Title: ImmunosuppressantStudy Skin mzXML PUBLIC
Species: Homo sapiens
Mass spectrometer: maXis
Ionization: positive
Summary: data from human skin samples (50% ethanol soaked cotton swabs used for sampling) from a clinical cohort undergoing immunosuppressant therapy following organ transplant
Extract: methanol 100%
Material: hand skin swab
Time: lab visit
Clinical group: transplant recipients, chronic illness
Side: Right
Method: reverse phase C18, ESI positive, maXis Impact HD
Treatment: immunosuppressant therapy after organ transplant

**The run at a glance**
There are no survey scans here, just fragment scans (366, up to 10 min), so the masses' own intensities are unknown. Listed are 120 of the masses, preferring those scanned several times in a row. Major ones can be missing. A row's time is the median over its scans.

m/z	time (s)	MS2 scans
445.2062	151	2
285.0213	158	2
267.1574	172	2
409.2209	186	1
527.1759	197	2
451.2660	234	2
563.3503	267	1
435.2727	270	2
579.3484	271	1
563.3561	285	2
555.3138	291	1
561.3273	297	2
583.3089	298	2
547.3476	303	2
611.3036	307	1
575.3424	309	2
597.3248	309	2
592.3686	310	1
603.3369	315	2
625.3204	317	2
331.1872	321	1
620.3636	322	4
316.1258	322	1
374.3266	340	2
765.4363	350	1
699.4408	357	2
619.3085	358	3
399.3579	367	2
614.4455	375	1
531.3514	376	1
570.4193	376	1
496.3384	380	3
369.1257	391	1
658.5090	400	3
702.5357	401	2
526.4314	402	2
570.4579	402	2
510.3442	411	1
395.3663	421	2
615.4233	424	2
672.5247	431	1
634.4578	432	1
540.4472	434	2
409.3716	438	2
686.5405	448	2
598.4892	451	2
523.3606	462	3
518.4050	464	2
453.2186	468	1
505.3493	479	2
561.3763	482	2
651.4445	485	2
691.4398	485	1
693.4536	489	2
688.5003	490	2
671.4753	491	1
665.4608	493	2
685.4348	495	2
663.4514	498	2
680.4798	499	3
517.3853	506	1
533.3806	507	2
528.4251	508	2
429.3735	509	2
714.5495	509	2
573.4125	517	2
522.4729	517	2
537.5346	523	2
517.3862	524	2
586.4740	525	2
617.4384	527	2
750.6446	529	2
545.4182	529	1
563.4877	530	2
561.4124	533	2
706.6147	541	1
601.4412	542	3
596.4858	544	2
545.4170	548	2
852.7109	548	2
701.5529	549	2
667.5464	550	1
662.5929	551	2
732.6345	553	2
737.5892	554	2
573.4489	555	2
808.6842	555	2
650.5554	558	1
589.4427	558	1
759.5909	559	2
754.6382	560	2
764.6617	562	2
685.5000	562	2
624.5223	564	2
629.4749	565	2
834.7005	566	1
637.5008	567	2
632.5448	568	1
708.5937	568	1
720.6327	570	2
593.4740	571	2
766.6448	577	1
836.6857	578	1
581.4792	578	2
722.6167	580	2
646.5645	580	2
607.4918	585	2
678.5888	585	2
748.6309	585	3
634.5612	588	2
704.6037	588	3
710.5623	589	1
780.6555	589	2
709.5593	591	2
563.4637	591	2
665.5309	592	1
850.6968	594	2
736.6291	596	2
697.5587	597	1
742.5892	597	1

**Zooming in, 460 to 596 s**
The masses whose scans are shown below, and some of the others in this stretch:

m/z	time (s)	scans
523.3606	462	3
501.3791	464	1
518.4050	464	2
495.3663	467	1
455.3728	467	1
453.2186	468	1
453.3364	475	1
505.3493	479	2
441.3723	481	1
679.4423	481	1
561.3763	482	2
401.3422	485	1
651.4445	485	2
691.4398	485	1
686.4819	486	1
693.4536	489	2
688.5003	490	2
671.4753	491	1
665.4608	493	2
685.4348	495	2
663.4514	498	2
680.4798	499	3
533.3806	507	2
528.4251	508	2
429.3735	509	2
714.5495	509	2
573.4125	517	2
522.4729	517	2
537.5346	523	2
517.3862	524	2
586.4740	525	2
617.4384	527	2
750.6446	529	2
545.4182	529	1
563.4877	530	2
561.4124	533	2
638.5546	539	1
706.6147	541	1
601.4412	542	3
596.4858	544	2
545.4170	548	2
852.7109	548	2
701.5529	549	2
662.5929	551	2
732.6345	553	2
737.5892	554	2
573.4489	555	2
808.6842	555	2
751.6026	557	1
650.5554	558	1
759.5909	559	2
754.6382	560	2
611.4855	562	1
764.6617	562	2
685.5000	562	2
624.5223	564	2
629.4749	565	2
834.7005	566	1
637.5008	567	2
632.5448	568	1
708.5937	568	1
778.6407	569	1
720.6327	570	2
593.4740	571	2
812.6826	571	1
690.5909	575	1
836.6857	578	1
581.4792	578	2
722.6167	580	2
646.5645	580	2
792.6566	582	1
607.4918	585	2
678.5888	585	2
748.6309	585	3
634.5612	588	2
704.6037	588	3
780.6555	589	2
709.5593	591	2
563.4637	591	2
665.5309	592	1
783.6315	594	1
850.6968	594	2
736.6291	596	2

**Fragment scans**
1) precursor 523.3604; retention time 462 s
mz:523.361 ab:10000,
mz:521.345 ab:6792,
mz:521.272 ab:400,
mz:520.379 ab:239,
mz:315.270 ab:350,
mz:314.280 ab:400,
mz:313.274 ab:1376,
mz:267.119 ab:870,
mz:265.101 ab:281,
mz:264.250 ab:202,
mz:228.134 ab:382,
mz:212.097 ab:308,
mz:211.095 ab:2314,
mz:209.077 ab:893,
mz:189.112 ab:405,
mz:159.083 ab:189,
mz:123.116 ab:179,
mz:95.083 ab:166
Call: The ion is C28H52NaO7+.

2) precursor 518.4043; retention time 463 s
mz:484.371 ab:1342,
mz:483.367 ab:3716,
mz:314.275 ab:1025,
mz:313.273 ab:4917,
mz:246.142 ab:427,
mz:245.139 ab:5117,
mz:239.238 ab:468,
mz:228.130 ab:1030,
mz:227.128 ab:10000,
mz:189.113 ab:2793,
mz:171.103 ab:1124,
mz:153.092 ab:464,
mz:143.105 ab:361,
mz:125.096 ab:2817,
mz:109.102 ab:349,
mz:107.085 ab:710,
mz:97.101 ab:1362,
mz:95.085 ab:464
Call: Best ion formula, uncertain: C28H56NO7+.
Peak formulas, by exact mass:
m/z 483.367 C28H51O6+
m/z 313.273 C19H37O3+
m/z 245.139 C12H21O5+
m/z 239.238 C16H31O+
m/z 227.128 C12H19O4+
m/z 189.113 C9H17O4+
m/z 125.096 C8H13O+
m/z 107.085 C8H11+
m/z 97.101 C7H13+
m/z 95.085 C7H11+

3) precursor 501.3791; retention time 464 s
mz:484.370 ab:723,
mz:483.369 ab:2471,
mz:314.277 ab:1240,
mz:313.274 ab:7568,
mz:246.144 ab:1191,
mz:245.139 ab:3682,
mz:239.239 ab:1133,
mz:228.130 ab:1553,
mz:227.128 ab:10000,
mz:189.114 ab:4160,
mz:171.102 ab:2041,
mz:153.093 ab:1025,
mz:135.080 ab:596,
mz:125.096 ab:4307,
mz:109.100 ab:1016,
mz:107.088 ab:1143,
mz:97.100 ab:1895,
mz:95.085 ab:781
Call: Best ion formula, uncertain: C28H53O7+.
Peak formulas, by exact mass:
m/z 483.369 C28H51O6+
m/z 313.274 C19H37O3+
m/z 245.139 C12H21O5+
m/z 239.239 C16H31O+
m/z 227.128 C12H19O4+
m/z 171.102 C9H15O3+
m/z 135.080 C9H11O+
m/z 125.096 C8H13O+
m/z 97.100 C7H13+
m/z 95.085 C7H11+

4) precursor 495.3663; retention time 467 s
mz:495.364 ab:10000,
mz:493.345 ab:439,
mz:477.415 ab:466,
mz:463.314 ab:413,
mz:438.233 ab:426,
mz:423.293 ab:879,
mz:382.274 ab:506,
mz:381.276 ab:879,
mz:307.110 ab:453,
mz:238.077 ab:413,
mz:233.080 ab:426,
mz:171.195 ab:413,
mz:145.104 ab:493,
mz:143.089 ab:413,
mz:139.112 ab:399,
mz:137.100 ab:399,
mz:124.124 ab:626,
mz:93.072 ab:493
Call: The ion is C27H52NaO6+. This ion alone may not settle the call.

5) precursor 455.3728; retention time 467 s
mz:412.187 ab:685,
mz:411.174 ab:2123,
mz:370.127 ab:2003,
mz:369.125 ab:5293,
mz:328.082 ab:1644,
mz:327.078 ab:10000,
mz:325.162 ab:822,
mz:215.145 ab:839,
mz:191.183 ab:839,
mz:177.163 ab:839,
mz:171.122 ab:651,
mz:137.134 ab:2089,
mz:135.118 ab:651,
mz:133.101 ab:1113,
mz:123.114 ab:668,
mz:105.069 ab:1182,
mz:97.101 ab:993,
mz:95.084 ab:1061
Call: Fragments with one fitting formula: 135.118 C10H15+, 133.101 C10H13+, 97.101 C7H13+. No formula scored well. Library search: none.

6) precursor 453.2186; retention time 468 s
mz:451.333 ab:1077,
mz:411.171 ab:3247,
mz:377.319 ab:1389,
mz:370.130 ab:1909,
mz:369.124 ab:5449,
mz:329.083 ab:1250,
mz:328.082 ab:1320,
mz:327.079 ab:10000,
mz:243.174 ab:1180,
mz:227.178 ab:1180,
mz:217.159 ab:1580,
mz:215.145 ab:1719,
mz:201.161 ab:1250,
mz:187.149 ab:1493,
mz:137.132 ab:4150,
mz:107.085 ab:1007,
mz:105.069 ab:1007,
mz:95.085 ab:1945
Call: [M+H]+ of C27H33O4P; probably Tris(4-isopropylphenyl) phosphate, CC(C)c1ccc(OP(=O)(Oc2ccc(C(C)C)cc2)Oc2ccc(C(C)C)cc2)cc1 or a near isomer. This scan alone may not settle the call.
Chance of each structure for C27H33O4P [M+H]+:
Tris(4-isopropylphenyl) phosphate, CC(C)c1ccc(OP(=O)(Oc2ccc(C(C)C)cc2)Oc2ccc(C(C)C)cc2)cc1, p=0.38
Tris(2-isopropylphenyl) phosphate, CC(C)c1ccccc1OP(=O)(Oc1ccccc1C(C)C)Oc1ccccc1C(C)C, p=0.07
CC(C)c1ccc(OP(=O)(Oc2ccccc2)Oc2cc(C(C)C)cc(C(C)C)c2)cc1, p=0.04
tris(3-propan-2-ylphenyl) phosphate, CC(C)c1cccc(OP(=O)(Oc2cccc(C(C)C)c2)Oc2cccc(C(C)C)c2)c1, p=0.03
none of these, p=0.48
Peak formulas, by exact mass:
m/z 411.171 C24H28O4P+
m/z 369.124 C21H22O4P+
m/z 327.079 C18H16O4P+
m/z 243.174 C17H23O+
m/z 217.159 C15H21O+
m/z 137.132 C10H17+
m/z 95.085 C7H11+

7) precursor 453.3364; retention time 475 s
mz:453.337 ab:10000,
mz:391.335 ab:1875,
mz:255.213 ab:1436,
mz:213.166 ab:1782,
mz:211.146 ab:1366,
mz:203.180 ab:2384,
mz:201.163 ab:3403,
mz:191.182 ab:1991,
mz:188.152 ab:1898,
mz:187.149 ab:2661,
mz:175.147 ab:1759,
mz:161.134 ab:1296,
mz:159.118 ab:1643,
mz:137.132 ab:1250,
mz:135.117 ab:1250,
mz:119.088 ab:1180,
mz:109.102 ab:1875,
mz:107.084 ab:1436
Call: The ion is C30H45O3+. This scan alone may not settle the call.

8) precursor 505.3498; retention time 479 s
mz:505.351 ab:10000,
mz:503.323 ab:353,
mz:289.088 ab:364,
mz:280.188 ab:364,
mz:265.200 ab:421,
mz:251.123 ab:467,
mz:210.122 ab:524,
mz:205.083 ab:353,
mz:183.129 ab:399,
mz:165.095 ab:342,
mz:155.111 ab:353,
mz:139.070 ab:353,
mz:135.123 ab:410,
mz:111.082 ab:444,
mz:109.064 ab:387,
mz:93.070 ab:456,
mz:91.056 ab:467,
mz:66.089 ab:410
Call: Best ion formula, uncertain: C28H50NaO6+. This scan alone may not settle the call.

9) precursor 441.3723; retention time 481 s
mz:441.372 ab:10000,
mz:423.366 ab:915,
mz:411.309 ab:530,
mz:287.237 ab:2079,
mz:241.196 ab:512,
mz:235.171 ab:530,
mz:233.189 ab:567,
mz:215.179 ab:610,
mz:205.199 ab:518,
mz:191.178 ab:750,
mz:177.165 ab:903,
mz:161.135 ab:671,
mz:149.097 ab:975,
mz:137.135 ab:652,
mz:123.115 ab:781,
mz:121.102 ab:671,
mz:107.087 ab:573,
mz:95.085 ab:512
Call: The ion is C30H49O2+. This scan alone may not settle the call.

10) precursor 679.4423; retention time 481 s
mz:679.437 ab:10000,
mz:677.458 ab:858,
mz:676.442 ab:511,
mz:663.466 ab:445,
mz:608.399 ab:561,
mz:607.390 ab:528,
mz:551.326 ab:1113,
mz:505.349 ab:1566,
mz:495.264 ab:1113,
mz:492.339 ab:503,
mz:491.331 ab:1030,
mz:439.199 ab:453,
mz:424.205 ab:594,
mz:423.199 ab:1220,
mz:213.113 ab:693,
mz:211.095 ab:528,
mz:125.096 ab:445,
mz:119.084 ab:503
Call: Best ion formula, uncertain: C36H64NaO10+. This ion alone may not settle the call.

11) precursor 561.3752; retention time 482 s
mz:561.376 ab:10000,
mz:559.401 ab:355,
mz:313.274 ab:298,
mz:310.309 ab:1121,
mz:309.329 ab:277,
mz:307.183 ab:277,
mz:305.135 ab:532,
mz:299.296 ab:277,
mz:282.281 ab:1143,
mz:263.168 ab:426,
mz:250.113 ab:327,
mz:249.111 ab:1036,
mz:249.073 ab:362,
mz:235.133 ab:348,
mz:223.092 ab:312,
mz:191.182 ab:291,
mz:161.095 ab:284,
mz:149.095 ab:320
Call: Best ion formula, uncertain: C31H54NaO7+. This scan alone may not settle the call.

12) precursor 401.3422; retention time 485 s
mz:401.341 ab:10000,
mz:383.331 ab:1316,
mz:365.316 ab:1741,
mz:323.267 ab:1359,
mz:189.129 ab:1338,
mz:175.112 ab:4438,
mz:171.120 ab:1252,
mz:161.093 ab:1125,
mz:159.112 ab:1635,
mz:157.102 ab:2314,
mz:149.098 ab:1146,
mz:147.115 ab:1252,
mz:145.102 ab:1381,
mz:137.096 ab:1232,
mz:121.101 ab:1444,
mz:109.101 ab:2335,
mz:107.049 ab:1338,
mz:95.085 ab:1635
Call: The ion is C27H45O2+.

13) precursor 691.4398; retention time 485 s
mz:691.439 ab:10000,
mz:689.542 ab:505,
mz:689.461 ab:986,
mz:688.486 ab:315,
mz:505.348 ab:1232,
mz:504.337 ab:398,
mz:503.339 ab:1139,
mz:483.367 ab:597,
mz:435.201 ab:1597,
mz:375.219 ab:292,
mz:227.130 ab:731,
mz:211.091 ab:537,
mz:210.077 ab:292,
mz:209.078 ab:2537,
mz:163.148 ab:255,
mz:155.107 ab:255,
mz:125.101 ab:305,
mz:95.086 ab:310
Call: Best ion formula, uncertain: C37H64NaO10+.
Peak formulas, by exact mass:
m/z 691.439 C37H64NaO10+ (precursor)
m/z 505.348 C28H50NaO6+
m/z 503.339 C30H47O6+
m/z 435.201 C21H32NaO8+
m/z 375.219 C22H31O5+
m/z 209.078 C9H14NaO4+
m/z 163.148 C12H19+
m/z 155.107 C9H15O2+
m/z 95.086 C7H11+

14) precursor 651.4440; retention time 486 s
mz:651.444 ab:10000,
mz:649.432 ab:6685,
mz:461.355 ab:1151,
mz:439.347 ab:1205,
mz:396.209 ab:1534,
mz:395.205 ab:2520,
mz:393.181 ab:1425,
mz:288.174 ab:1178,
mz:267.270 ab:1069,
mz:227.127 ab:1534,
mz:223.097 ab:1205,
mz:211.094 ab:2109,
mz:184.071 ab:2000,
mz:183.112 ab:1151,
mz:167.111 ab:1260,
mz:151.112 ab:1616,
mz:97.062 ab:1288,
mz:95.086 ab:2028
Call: Fragments with one fitting formula: 95.086 C7H11+. No formula scored well. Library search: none.

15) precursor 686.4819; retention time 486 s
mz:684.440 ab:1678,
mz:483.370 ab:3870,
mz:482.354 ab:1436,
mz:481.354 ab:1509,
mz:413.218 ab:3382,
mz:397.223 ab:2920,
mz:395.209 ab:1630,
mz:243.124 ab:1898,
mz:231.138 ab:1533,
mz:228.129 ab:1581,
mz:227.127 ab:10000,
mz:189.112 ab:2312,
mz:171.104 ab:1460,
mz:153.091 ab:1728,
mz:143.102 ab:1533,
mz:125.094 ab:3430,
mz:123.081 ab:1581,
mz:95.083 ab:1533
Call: Tentatively MONENSIN SODIUM (monensin A is shown), CCC1(O)OC(C2CC(C)C(C3(CC)CCC(C4(C)CCC5(CC(O)C(C)C(C(C)C(OC)C(C)C(=O)O)O5)O4)O3)O2)C(C)CC1C or a related isomer (C37H64O10, [M+NH4]+).
Chance of each structure for C37H64O10 [M+NH4]+:
MONENSIN SODIUM (monensin A is shown), CCC1(O)OC(C2CC(C)C(C3(CC)CCC(C4(C)CCC5(CC(O)C(C)C(C(C)C(OC)C(C)C(=O)O)O5)O4)O3)O2)C(C)CC1C, p=0.22
CCC1(C2OC(C3OC(O)(CO)C(C)CC3C)CC2C)CCC(C2(C)CCC3(CC(C)C(C)C(C(C)C(OC)C(C)C(=O)O)O3)O2)O1, p=0.06
CCC1(C2OC(C3OC(O)(CO)C(C)CC3C)CC2C)CCC(C2(C)CCC3(CC(O)C(C)C(C(C)C(OC)C(C)C(C)=O)O3)O2)O1, p=0.03
CCC1(C2OC(C3OC(O)(CO)C(C)CC3C)CC2C)CCC(C2(C)CCC3(CC(O)C(C)C(C(C)C(OC)C(C)C(=O)O)C3)O2)O1, p=0.03
CCC1(C2OC(C3OC(C)(CO)C(C)CC3C)CC2C)CCC(C2(C)CCC3(CC(O)C(C)C(C(C)C(OC)C(C)C(=O)O)O3)O2)O1, p=0.03
none of these, p=0.63
Peak formulas, by exact mass:
m/z 483.370 C28H51O6+
m/z 481.354 C28H49O6+
m/z 413.218 C21H33O8+
m/z 397.223 C21H33O7+
m/z 243.124 C12H19O5+
m/z 231.138 C15H19O2+
m/z 227.127 C12H19O4+
m/z 189.112 C9H17O4+
m/z 171.104 C12H13N+•
m/z 153.091 C9H13O2+
m/z 123.081 C8H11O+

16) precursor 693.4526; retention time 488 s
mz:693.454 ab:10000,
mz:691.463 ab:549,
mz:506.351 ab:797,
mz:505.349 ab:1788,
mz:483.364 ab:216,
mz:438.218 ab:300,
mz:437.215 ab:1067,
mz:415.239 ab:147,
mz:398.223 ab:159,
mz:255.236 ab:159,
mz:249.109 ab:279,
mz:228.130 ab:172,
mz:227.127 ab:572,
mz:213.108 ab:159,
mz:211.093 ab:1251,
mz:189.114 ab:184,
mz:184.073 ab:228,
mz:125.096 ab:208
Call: Best ion formula, uncertain: C37H66NaO10+.
Peak formulas, by exact mass:
m/z 693.454 C37H66NaO10+ (precursor)
m/z 505.349 C28H50NaO6+
m/z 483.364 C26H52NaO6+
m/z 437.215 C21H34NaO8+
m/z 249.109 C12H18NaO4+
m/z 227.127 C12H19O4+
m/z 211.093 C9H16NaO4+
m/z 125.096 C8H13O+

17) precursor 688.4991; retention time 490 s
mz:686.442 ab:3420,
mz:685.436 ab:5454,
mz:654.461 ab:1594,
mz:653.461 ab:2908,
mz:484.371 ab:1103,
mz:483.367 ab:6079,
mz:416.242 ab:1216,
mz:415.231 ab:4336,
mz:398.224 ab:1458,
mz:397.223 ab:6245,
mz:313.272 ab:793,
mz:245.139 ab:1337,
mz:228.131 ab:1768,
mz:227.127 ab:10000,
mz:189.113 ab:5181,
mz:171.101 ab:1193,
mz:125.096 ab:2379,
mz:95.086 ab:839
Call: Best ion formula, uncertain: C37H70NO10+.
Peak formulas, by exact mass:
m/z 654.461 C36H64NO9+
m/z 653.461 C37H65O9+
m/z 483.367 C28H51O6+
m/z 416.242 C21H36O8+•
m/z 415.231 C21H35O8+
m/z 313.272 C19H37O3+
m/z 245.139 C12H21O5+
m/z 227.127 C12H19O4+
m/z 189.113 C9H17O4+
m/z 171.101 C9H15O3+
m/z 125.096 C8H13O+
m/z 95.086 C7H11+

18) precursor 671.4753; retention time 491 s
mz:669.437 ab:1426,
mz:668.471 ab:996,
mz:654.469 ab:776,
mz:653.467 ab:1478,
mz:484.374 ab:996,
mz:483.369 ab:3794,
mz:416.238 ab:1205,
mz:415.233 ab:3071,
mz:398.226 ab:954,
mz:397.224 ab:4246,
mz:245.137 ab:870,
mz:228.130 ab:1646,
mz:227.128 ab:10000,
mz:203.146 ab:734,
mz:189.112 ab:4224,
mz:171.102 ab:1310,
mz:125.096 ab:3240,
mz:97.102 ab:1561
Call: Best ion formula, uncertain: C37H67O10+.
Peak formulas, by exact mass:
m/z 653.467 C37H65O9+
m/z 483.369 C28H51O6+
m/z 415.233 C21H35O8+
m/z 397.224 C21H33O7+
m/z 245.137 C12H21O5+
m/z 227.128 C12H19O4+
m/z 189.112 C9H17O4+
m/z 171.102 C9H15O3+
m/z 125.096 C8H13O+
m/z 97.102 C7H13+

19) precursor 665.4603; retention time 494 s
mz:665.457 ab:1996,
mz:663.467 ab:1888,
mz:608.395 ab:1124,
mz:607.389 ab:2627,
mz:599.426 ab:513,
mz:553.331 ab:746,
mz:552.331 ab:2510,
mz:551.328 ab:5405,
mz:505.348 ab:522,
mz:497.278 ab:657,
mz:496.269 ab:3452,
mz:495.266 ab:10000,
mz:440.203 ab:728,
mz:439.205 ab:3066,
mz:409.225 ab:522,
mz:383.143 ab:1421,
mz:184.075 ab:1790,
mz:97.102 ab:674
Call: The ion is C36H66NaO9+. This scan alone may not settle the call. Much of the strong signal is not assigned to this ion.

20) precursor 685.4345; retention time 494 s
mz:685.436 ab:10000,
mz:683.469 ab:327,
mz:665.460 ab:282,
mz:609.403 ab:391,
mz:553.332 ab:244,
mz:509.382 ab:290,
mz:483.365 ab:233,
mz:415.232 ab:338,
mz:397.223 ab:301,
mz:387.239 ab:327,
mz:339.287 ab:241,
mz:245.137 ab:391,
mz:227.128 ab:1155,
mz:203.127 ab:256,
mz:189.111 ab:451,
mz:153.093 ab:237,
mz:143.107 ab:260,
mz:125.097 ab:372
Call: The ion is C42H63NaO4P+. This ion alone may not settle the call.

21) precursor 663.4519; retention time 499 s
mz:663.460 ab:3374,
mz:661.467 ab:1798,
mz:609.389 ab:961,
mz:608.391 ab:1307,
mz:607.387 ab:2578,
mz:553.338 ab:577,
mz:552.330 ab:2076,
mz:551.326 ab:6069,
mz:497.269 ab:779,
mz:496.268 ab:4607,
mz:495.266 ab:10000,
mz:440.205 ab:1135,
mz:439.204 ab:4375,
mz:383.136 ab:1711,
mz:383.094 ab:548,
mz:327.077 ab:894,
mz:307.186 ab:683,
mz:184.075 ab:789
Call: Likely Tris(2,4-di-tert-butylphenyl)phosphate, CC(C)(C)c1ccc(OP(=O)(Oc2ccc(C(C)(C)C)cc2C(C)(C)C)Oc2ccc(C(C)(C)C)cc2C(C)(C)C)c(C(C)(C)C)c1 (C42H63O4P, [M+H]+). Class: Organic phosphoric acids and derivatives.
Chance of each structure for C42H63O4P [M+H]+:
Tris(2,4-di-tert-butylphenyl)phosphate, CC(C)(C)c1ccc(OP(=O)(Oc2ccc(C(C)(C)C)cc2C(C)(C)C)Oc2ccc(C(C)(C)C)cc2C(C)(C)C)c(C(C)(C)C)c1, p=0.81
none of these, p=0.19
Peak formulas, by exact mass:
m/z 663.460 C42H64O4P+ (precursor)
m/z 551.326 C34H48O4P+
m/z 495.266 C30H40O4P+
m/z 439.204 C26H32O4P+
m/z 327.077 C18H16O4P+

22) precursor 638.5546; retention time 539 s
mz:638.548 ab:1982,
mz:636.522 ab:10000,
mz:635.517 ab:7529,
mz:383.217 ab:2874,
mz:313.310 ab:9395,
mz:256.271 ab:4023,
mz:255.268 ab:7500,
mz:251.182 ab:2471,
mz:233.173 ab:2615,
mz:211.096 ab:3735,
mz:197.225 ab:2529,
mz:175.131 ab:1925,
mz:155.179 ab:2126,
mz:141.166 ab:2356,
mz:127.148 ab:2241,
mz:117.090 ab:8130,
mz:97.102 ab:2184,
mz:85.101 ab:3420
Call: The ion is C35H76NO8+. This scan alone may not settle the call.

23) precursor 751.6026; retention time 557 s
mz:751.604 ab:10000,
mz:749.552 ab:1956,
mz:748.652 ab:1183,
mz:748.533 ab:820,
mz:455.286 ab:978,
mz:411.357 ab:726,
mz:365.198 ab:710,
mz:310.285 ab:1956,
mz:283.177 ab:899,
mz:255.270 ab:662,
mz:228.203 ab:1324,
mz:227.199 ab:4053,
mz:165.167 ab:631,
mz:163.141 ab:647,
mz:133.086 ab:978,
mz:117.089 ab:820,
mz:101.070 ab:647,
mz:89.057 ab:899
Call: Fragments with one fitting formula: 101.070 C4H9N2O+. No formula scored well. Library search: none.

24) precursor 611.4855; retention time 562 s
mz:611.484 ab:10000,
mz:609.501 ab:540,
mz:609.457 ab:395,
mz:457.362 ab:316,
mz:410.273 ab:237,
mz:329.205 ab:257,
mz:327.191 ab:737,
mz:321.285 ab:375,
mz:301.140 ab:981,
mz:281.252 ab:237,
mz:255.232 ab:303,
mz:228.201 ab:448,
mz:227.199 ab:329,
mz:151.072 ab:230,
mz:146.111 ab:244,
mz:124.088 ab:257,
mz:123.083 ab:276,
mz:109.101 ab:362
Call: Fragments with one fitting formula: 109.101 C8H13+. No formula scored well. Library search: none.

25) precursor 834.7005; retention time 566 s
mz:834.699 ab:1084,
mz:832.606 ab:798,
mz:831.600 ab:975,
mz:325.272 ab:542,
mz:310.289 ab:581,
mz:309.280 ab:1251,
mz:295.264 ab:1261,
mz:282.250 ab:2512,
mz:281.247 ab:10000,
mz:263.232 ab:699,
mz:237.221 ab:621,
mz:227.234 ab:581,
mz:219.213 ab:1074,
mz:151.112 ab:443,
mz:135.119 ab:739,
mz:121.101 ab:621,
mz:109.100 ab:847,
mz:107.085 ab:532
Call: Fragments with one fitting formula: 121.101 C9H13+, 107.085 C8H11+. No formula scored well. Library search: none.

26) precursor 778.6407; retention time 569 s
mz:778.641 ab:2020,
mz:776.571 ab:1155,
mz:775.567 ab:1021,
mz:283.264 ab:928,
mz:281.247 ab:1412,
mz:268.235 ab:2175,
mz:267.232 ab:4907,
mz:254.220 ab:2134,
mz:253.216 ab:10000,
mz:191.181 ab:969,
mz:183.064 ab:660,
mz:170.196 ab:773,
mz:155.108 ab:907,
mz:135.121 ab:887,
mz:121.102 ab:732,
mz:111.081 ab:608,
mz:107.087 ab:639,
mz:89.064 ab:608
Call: Fragments with one fitting formula: 155.108 C9H15O2+, 121.102 C9H13+, 111.081 C7H11O+. No formula scored well. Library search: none.

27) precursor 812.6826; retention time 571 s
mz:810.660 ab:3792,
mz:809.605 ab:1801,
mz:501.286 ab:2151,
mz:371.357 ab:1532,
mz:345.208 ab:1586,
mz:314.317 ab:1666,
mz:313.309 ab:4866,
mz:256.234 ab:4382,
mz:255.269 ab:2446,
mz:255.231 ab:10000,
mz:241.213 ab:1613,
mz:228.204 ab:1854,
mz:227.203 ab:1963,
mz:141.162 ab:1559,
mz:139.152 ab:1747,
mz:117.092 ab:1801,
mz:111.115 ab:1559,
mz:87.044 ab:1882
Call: Best ion formula, uncertain: C44H94NO11+. This scan alone may not settle the call.

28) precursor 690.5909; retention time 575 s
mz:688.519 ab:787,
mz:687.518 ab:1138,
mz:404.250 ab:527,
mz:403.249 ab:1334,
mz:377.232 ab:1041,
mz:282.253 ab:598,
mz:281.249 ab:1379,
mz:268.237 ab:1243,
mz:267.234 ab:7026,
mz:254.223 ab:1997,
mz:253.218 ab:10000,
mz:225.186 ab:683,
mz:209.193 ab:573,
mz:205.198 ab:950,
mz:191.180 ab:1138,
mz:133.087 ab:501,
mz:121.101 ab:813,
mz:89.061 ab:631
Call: Fragments with one fitting formula: 133.087 C6H13O3+, 121.101 C9H13+. No formula scored well. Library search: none.

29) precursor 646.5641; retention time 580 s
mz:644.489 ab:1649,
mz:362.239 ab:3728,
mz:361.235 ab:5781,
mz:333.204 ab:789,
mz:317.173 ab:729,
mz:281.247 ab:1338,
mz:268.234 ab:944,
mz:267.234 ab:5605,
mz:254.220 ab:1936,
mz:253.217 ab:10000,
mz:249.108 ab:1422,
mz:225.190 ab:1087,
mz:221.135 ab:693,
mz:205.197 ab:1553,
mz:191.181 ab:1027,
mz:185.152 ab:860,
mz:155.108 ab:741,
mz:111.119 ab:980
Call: No formula scored well. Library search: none.

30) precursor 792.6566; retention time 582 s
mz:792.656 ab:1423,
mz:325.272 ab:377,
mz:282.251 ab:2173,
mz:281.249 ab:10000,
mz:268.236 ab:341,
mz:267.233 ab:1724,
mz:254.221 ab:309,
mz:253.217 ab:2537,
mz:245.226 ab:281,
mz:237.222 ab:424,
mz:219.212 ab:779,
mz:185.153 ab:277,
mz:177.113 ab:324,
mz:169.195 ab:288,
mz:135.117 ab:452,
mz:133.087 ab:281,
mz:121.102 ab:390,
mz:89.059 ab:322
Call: Best ion formula, uncertain: C44H90NO10+.
Chance of each structure for C44H86O10 [M+NH4]+:
CCCCCCC=CCCCCCCCC(=O)OCCOCCOCCOCCOCCOCCOCCOCCOCCCCCCCCCCCC (in silico), p=0.19
none of these, p=0.81
Peak formulas, by exact mass:
m/z 792.656 C44H90NO10+ (precursor)
m/z 281.249 C18H33O2+
m/z 267.233 C17H31O2+
m/z 253.217 C16H29O2+
m/z 237.222 C16H29O+
m/z 219.212 C16H27+
m/z 135.117 C10H15+

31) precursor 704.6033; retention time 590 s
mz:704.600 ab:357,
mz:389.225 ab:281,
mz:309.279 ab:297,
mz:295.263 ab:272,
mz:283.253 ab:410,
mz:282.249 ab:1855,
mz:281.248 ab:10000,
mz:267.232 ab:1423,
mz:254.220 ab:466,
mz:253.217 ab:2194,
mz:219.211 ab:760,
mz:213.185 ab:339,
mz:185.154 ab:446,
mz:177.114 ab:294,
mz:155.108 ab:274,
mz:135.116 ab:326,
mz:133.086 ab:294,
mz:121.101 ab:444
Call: Ranked ion formulas (unconfirmed): C40H82NO8+, score 0.71. Assuming C40H82NO8+: assigned ions: 281.248 C18H33O2+, 267.232 C17H31O2+, 253.217 C16H29O2+, 219.211 C16H27+, 185.154 C11H21O2+, 121.101 C9H13+. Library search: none.

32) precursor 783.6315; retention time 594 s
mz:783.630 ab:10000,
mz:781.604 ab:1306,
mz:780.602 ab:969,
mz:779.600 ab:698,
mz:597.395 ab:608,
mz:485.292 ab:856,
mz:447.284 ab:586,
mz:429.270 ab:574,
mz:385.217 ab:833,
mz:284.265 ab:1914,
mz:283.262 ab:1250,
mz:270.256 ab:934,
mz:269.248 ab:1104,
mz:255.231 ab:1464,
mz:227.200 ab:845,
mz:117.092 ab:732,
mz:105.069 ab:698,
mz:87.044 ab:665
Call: Fragments with one fitting formula: 117.092 C6H13O2+, 87.044 C4H7O2+. No formula scored well. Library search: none.

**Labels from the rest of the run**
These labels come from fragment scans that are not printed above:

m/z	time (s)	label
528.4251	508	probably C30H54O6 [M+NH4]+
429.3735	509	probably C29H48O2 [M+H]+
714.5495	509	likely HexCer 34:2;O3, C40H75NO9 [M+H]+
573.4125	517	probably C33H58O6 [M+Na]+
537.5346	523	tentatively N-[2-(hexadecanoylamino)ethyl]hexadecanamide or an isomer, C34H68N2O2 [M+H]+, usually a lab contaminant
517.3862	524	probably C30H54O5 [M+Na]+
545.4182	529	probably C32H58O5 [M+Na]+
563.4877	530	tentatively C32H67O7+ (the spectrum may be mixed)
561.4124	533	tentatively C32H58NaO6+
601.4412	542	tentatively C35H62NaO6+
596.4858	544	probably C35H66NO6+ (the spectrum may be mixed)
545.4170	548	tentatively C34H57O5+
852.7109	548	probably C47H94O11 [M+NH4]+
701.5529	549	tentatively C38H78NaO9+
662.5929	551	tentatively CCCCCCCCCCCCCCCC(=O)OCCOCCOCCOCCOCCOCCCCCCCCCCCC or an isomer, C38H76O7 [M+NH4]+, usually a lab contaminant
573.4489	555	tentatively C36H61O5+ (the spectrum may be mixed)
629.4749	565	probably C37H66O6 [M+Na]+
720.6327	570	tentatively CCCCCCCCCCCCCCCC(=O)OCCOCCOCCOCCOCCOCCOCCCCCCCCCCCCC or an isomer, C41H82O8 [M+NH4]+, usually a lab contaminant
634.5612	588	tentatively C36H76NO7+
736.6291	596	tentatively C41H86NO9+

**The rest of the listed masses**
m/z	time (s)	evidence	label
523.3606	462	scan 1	probably C28H52NaO7+
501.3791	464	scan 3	tentatively C28H53O7+
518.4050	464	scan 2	tentatively C28H56NO7+
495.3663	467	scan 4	probably C27H52NaO6+
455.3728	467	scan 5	unassigned
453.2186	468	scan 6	likely Tris(4-isopropylphenyl) phosphate or an isomer, C27H33O4P [M+H]+, usually a lab contaminant
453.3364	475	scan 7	probably C30H45O3+
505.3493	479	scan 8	tentatively C28H50NaO6+
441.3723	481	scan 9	probably C30H49O2+
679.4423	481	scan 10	tentatively C36H64NaO10+
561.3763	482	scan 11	tentatively C31H54NaO7+
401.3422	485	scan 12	probably C27H45O2+
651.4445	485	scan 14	unassigned
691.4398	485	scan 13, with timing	probably [M+Na]+ of the molecule that gives 686.4819 (tentatively MONENSIN SODIUM (monensin A is shown) or an isomer)
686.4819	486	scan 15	tentatively MONENSIN SODIUM (monensin A is shown) or an isomer, C37H64O10 [M+NH4]+
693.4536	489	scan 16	tentatively C37H66NaO10+
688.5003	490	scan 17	tentatively C37H70NO10+
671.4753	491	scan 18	tentatively C37H67O10+
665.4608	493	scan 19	probably C36H66NaO9+ (the spectrum may be mixed)
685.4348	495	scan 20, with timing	probably [M+Na]+ of the molecule that gives 663.4514 (likely Tris(2,4-di-tert-butylphenyl)phosphate), usually a lab contaminant
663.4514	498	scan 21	likely Tris(2,4-di-tert-butylphenyl)phosphate, C42H63O4P [M+H]+, usually a lab contaminant
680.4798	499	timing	probably [M+NH4]+ of the molecule that gives 663.4514 (likely Tris(2,4-di-tert-butylphenyl)phosphate), usually a lab contaminant
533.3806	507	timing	probably [M+Na]+ of the molecule that gives 528.4251 (C30H54O6)
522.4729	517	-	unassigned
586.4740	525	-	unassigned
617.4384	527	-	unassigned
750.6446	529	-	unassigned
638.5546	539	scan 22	probably C35H76NO8+
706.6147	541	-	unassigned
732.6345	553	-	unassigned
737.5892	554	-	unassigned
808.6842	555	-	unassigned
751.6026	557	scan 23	unassigned
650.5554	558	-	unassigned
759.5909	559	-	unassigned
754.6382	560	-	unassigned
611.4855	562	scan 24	unassigned
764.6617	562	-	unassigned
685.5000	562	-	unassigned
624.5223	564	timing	probably [M+NH4]+ of the molecule that gives 629.4749 (C37H66O6)
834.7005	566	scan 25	unassigned
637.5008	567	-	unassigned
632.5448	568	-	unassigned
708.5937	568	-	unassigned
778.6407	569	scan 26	unassigned
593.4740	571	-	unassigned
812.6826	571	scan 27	tentatively C44H94NO11+
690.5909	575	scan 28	unassigned
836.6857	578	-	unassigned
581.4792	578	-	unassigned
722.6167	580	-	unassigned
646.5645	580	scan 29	unassigned
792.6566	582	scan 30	tentatively C44H90NO10+
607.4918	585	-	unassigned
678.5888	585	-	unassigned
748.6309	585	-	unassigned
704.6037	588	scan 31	unassigned
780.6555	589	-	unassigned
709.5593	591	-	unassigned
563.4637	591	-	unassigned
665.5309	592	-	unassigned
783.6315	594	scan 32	unassigned
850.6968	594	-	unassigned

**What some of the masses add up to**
- At 486 s, 2 masses probably come from one molecule, tentatively MONENSIN SODIUM (monensin A is shown) or an isomer (C37H64O10): 686.4819 [M+NH4]+ and 691.4398 [M+Na]+.
- At 498 s, 3 masses probably come from one molecule, likely Tris(2,4-di-tert-butylphenyl)phosphate (C42H63O4P), usually a lab contaminant: 663.4514 [M+H]+, 685.4348 [M+Na]+ and 680.4798 [M+NH4]+.
- At 508 s, 2 masses probably come from one molecule, C30H54O6: 528.4251 [M+NH4]+ and 533.3806 [M+Na]+.
- At 565 s, 2 masses probably come from one molecule, C37H66O6: 629.4749 [M+Na]+ and 624.5223 [M+NH4]+.